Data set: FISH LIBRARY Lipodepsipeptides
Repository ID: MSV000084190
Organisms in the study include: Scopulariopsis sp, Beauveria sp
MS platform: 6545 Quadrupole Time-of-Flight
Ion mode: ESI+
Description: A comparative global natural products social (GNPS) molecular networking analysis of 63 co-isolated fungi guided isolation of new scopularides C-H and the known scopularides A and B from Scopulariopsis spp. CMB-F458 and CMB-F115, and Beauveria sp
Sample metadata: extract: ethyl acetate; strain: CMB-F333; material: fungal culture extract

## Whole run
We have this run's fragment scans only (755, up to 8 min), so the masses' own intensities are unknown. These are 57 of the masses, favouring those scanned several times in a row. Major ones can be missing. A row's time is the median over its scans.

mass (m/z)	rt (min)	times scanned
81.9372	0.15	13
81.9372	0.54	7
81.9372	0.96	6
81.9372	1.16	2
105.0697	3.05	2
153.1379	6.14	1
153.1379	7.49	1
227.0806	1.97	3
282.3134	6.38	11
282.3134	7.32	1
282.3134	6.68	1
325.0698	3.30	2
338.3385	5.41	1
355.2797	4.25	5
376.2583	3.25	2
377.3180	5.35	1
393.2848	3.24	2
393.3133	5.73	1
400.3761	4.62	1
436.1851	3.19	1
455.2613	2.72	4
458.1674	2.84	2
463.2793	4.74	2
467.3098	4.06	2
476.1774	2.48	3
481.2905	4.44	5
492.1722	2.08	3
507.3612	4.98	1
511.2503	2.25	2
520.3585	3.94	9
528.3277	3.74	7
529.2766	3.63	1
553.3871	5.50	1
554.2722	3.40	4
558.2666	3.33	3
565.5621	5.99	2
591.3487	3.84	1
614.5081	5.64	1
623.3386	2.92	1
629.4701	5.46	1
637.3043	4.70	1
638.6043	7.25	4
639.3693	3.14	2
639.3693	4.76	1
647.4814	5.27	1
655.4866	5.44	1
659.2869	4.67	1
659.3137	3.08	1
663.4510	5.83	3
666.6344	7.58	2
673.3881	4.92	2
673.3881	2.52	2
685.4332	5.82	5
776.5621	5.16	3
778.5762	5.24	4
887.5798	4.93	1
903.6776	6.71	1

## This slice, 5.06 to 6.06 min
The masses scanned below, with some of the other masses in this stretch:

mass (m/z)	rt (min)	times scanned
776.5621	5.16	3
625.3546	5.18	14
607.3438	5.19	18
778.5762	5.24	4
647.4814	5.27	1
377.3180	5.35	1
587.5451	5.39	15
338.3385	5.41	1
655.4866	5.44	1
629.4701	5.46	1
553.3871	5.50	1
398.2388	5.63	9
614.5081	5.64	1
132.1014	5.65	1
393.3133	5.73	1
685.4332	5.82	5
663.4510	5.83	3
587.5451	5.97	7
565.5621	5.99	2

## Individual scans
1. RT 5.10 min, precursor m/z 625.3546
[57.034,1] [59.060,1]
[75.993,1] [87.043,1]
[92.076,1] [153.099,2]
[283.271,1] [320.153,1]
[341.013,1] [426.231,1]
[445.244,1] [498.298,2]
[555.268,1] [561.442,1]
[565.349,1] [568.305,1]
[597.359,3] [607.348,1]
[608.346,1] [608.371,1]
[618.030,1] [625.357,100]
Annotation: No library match. No formula scored well. Neutral losses: H2O to 607.348, CO to 597.359. Low-mass fragments fit 87.043 C4H7O2+, 59.060 C2H7N2+, 57.034 C3H5O+.

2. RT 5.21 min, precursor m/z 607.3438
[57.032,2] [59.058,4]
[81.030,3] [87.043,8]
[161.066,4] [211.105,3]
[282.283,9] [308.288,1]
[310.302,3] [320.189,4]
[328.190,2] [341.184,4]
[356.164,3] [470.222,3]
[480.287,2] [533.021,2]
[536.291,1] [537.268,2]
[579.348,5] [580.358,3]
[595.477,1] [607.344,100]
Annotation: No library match. No formula scored well. Neutral losses: CO to 579.348. Low-mass fragments fit 87.043 C4H7O2+, 59.058 C2H7N2+, 57.032 C3H5O+.

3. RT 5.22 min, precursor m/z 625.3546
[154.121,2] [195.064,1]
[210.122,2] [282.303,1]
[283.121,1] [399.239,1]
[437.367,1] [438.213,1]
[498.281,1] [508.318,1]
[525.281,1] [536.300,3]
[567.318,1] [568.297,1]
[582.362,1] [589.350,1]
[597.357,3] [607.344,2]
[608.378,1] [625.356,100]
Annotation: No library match. No formula scored well. Neutral losses: H2O to 607.344, CO to 597.357.

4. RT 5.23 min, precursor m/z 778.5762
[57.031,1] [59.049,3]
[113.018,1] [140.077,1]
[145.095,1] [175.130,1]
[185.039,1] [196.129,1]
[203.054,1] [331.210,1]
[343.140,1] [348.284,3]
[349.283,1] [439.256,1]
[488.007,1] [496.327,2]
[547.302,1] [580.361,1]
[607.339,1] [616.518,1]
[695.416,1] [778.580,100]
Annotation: Tentatively the lipid HexCer 37:2;O3 (C43H81NO9, [M+Na]+).
Assigned peaks: 778.580 = C43H81NNaO9+ (precursor) | 348.284 = C20H39NNaO2+ | 343.140 = C16H23O8+ | 196.129 = C9H19NNaO2+ | 175.130 = C9H19O3+ | 59.049 = C3H7O+

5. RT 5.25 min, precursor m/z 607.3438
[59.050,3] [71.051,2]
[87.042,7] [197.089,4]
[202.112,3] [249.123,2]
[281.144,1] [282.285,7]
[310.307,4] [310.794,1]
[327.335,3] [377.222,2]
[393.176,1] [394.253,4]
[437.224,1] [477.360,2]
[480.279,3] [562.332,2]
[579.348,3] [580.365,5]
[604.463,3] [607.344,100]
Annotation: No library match. No formula scored well. Neutral losses: CO to 579.348. Low-mass fragments fit 87.042 C4H7O2+, 59.050 C3H7O+.

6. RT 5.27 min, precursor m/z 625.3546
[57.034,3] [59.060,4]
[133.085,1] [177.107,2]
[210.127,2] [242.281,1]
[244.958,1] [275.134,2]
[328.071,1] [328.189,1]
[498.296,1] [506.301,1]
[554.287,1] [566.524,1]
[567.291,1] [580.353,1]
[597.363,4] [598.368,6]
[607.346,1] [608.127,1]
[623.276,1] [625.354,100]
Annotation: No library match. No formula scored well. Neutral losses: H2O to 607.346, CO to 597.363. Low-mass fragments fit 59.060 C2H7N2+, 57.034 C3H5O+.

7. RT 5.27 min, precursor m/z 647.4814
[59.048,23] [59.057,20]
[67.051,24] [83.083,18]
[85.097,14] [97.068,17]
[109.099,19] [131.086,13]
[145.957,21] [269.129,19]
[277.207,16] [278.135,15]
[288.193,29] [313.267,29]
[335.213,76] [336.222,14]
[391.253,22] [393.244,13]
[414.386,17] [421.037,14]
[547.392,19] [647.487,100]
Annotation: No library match. No formula scored well. Low-mass fragments fit 59.048 C3H7O+.

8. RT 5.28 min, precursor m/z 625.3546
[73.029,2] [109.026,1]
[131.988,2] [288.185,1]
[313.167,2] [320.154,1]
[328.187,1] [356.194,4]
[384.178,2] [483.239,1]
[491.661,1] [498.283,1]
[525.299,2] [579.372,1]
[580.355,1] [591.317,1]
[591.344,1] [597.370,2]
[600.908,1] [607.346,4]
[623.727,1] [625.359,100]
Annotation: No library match. No formula scored well. Neutral losses: H2O to 607.346. Low-mass fragments fit 73.029 C3H5O2+.

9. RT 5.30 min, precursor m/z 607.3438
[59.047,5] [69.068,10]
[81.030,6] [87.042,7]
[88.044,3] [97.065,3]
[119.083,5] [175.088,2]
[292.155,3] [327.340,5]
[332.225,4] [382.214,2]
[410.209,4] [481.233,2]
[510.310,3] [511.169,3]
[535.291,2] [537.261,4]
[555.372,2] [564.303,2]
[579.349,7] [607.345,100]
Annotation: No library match. No formula scored well. Neutral losses: CO to 579.349. Low-mass fragments fit 69.068 C5H9+, 59.047 C3H7O+.

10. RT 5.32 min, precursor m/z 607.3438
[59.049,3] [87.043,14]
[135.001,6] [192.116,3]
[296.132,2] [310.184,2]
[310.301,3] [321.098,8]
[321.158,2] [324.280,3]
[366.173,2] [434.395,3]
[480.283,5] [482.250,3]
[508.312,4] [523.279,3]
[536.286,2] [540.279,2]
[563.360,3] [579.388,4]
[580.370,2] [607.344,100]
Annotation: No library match. No formula scored well. Low-mass fragments fit 87.043 C4H7O2+, 59.049 C3H7O+.

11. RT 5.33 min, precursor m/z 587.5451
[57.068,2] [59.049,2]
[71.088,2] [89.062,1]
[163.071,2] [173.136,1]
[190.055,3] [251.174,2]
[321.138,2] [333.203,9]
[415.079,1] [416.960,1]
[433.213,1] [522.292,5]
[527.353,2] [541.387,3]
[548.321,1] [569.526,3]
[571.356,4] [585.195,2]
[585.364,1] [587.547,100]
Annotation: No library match. No formula scored well. Low-mass fragments fit 59.049 C3H7O+, 57.068 C4H9+.

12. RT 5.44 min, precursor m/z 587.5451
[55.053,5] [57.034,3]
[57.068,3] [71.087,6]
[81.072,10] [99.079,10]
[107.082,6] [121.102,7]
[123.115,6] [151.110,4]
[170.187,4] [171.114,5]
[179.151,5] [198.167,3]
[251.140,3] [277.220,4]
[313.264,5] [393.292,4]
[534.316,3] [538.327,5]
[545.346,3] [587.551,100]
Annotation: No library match. No formula scored well. Low-mass fragments fit 121.102 C9H13+, 71.087 C5H11+, 57.034 C3H5O+, 55.053 C4H7+.

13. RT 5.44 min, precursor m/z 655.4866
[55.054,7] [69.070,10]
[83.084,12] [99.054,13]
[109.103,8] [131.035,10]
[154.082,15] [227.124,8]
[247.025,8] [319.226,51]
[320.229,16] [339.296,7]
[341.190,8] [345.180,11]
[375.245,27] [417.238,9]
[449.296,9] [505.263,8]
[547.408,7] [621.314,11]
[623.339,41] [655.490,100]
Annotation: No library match. No formula scored well. Low-mass fragments fit 109.103 C8H13+, 83.084 C6H11+, 69.070 C5H9+, 55.054 C4H7+.

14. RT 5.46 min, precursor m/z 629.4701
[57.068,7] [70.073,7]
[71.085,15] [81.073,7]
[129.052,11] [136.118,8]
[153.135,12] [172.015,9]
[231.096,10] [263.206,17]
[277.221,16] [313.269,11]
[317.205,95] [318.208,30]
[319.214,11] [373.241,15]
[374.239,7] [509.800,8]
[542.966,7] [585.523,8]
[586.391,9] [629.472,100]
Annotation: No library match. No formula scored well. Low-mass fragments fit 71.085 C5H11+, 57.068 C4H9+.

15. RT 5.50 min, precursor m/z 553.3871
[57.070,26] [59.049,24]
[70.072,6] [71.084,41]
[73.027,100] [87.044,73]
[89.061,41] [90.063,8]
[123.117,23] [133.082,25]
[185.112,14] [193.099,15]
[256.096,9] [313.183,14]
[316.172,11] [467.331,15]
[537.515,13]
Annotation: Ion formula probably C30H58NaO5S+. Another ion of the same compound would help confirm this.
Assigned peaks: 185.112 = C8H18NaO3+ | 123.117 = C9H15+ | 87.044 = C4H7O2+ | 73.027 = C3H5O2+ | 71.084 = C5H11+ | 59.049 = C3H7O+ | 57.070 = C4H9+

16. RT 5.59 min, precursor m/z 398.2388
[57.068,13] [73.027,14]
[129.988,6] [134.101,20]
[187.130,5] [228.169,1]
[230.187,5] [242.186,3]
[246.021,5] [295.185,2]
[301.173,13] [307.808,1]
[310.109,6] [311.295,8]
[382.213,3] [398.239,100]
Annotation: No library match. No formula scored well. Low-mass fragments fit 73.027 C3H5O2+, 57.068 C4H9+.

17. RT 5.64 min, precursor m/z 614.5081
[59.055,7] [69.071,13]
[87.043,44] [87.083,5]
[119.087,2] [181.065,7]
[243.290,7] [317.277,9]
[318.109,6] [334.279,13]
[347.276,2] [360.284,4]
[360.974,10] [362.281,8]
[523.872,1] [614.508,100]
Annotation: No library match. No formula scored well. Low-mass fragments fit 87.043 C4H7O2+, 69.071 C5H9+.

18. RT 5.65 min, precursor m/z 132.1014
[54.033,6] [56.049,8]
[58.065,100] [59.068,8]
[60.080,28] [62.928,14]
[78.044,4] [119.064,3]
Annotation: Ion formula C6H14NO2+; adduct and structure open. This scan alone may not settle the call.
Ranked candidates: 26% Alanine betaine, CC(C(=O)[O-])[N+](C)(C)C as [M+H]+ | 5% (2-methoxy-2-oxoethyl)-trimethylazanium, COC(=O)C[N+](C)(C)C as [M]+ | 4% Beta-alanine betaine, C[N+](C)(C)CCC(=O)[O-] as [M+H]+ | 3% (3-hydroxy-2-oxopropyl)-trimethylazanium, C[N+](C)(C)CC(=O)CO as [M]+ | 62% something else
Assigned peaks: 60.080 = C3H10N+ (loss of C3H4O2) | 58.065 = C3H8N+ (loss of C3H6O2) | 56.049 = C3H6N+ (loss of C3H8O2) | 54.033 = C3H4N+

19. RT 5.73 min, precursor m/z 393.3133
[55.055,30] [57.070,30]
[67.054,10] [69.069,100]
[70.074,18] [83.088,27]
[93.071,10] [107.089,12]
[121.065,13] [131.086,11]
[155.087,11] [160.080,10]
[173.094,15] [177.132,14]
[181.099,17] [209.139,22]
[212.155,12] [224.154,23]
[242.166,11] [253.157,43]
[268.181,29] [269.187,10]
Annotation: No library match. Ranked ion formulas (unconfirmed): C28H41O+ 0.69. If C28H41O+: assigned ions: 269.187 C19H25O+, 253.157 C18H21O+, 181.099 C14H13+, 173.094 C12H13O+, 155.087 C12H11+, 131.086 C10H11+, 121.065 C8H9O+, 93.071 C7H9+, 69.069 C5H9+, 67.054 C5H7+, 57.070 C4H9+, 55.055 C4H7+.

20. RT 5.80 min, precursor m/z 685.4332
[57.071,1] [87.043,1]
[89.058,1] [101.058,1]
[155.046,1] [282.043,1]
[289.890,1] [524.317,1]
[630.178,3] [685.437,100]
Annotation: Ion formula C42H63NaO4P+; adduct and structure open. Another ion of the same compound would help confirm this.

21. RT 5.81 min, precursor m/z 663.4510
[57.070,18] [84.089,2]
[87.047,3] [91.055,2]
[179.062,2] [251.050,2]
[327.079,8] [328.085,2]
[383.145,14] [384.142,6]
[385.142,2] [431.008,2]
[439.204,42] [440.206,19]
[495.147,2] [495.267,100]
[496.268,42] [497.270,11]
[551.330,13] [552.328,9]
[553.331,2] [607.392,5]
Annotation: Tentative: Tris(2,4-di-tert-butylphenyl)phosphate (C42H63O4P, [M+H]+), CC(C)(C)c1ccc(OP(=O)(Oc2ccc(C(C)(C)C)cc2C(C)(C)C)Oc2ccc(C(C)(C)C)cc2C(C)(C)C)c(C(C)(C)C)c1, or a close isomer. Class: Organic acids and derivatives / Organic phosphoric acids and derivatives.
Assigned peaks: 607.392 = C38H56O4P+ (loss of C4H8) | 551.330 = C34H48O4P+ | 495.267 = C30H40O4P+ | 439.204 = C26H32O4P+

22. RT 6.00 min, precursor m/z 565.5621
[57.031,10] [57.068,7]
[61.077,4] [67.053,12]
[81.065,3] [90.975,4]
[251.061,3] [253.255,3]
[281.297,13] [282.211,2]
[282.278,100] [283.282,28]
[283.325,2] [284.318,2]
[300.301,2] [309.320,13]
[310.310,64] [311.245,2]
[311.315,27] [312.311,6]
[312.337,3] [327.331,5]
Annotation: Likely N-[2-(hexadecanoylamino)ethyl]octadecanamide, CCCCCCCCCCCCCCCCCC(=O)NCCNC(=O)CCCCCCCCCCCCCCC or a close isomer (C36H72N2O2, [M+H]+).
Assigned peaks: 310.310 = C20H40NO+ | 282.278 = C18H36NO+ | 281.297 = C18H37N2+ | 67.053 = C5H7+ | 57.068 = C4H9+

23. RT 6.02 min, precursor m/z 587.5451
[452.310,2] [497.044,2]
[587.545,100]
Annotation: Ion formula C36H72N2NaO2+; adduct and structure open. Another ion of the same compound would help confirm this.

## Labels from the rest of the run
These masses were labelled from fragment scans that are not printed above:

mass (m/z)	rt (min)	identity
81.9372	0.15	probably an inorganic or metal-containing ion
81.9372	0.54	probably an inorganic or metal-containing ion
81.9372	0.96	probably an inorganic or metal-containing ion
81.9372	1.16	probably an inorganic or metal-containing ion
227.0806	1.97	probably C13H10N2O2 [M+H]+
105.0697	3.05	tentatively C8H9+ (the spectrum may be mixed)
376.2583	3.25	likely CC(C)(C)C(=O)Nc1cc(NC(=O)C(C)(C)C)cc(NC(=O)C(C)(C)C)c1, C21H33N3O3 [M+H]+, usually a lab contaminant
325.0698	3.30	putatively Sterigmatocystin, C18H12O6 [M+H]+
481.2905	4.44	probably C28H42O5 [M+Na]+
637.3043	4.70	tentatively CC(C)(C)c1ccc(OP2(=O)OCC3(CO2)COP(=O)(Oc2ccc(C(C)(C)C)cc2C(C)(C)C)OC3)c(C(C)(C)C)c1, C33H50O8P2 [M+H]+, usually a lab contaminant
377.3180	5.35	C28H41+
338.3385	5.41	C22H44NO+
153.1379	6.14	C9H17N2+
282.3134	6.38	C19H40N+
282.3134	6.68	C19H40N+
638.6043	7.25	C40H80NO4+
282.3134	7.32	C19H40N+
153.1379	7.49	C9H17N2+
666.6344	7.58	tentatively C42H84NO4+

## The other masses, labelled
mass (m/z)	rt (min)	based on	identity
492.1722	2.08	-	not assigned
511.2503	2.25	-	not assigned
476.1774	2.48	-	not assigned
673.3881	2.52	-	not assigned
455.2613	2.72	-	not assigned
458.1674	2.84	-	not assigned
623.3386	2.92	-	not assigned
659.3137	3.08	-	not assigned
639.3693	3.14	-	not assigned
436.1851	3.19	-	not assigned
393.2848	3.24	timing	probably [M+NH4]+ of the molecule that gives 376.2583 (C21H33N3O3), usually a lab contaminant
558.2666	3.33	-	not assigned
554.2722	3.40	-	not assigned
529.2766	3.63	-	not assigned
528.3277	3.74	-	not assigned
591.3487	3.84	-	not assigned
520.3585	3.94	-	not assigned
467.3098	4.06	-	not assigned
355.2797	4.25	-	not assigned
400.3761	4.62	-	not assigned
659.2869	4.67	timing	probably [M+Na]+ of the molecule that gives 637.3043 (C33H50O8P2), usually a lab contaminant
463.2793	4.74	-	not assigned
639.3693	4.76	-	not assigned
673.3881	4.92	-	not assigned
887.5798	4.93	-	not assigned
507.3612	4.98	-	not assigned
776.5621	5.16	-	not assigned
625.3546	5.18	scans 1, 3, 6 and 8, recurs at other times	not assigned (perhaps background, or a peak's tail)
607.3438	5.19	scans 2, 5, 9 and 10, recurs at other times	not assigned (perhaps background, or a peak's tail)
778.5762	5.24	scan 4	tentatively HexCer 37:2;O3, C43H81NO9 [M+Na]+
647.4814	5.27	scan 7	not assigned
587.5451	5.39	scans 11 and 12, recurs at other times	not assigned (perhaps background, or a peak's tail)
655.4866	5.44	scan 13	not assigned
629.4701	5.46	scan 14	not assigned
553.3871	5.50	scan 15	tentatively C30H58NaO5S+
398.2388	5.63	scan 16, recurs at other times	not assigned (perhaps background, or a peak's tail)
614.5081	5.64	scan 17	not assigned
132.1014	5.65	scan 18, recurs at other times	probably C6H14NO2+ (perhaps background, or a peak's tail)
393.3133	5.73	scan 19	not assigned
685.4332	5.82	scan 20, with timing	probably [M+Na]+ of the molecule that gives 663.4510 (tentatively Tris(2,4-di-tert-butylphenyl)phosphate or an isomer), usually a lab contaminant
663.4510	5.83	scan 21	tentatively Tris(2,4-di-tert-butylphenyl)phosphate or an isomer, C42H63O4P [M+H]+, usually a lab contaminant
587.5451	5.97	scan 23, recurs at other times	probably C36H72N2NaO2+ (perhaps background, or a peak's tail)
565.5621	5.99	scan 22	likely N-[2-(hexadecanoylamino)ethyl]octadecanamide or an isomer, C36H72N2O2 [M+H]+, usually a lab contaminant
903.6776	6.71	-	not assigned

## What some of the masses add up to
- At 3.25 min, 2 masses probably come from one molecule, likely CC(C)(C)C(=O)Nc1cc(NC(=O)C(C)(C)C)cc(NC(=O)C(C)(C)C)c1 (C21H33N3O3), usually a lab contaminant: 376.2583 [M+H]+ and 393.2848 [M+NH4]+.
- At 4.70 min, 2 masses probably come from one molecule, tentatively CC(C)(C)c1ccc(OP2(=O)OCC3(CO2)COP(=O)(Oc2ccc(C(C)(C)C)cc2C(C)(C)C)OC3)c(C(C)(C)C)c1 (C33H50O8P2), usually a lab contaminant: 637.3043 [M+H]+ and 659.2869 [M+Na]+.
- At 5.83 min, 2 masses probably come from one molecule, tentatively Tris(2,4-di-tert-butylphenyl)phosphate or an isomer (C42H63O4P), usually a lab contaminant: 663.4510 [M+H]+ and 685.4332 [M+Na]+.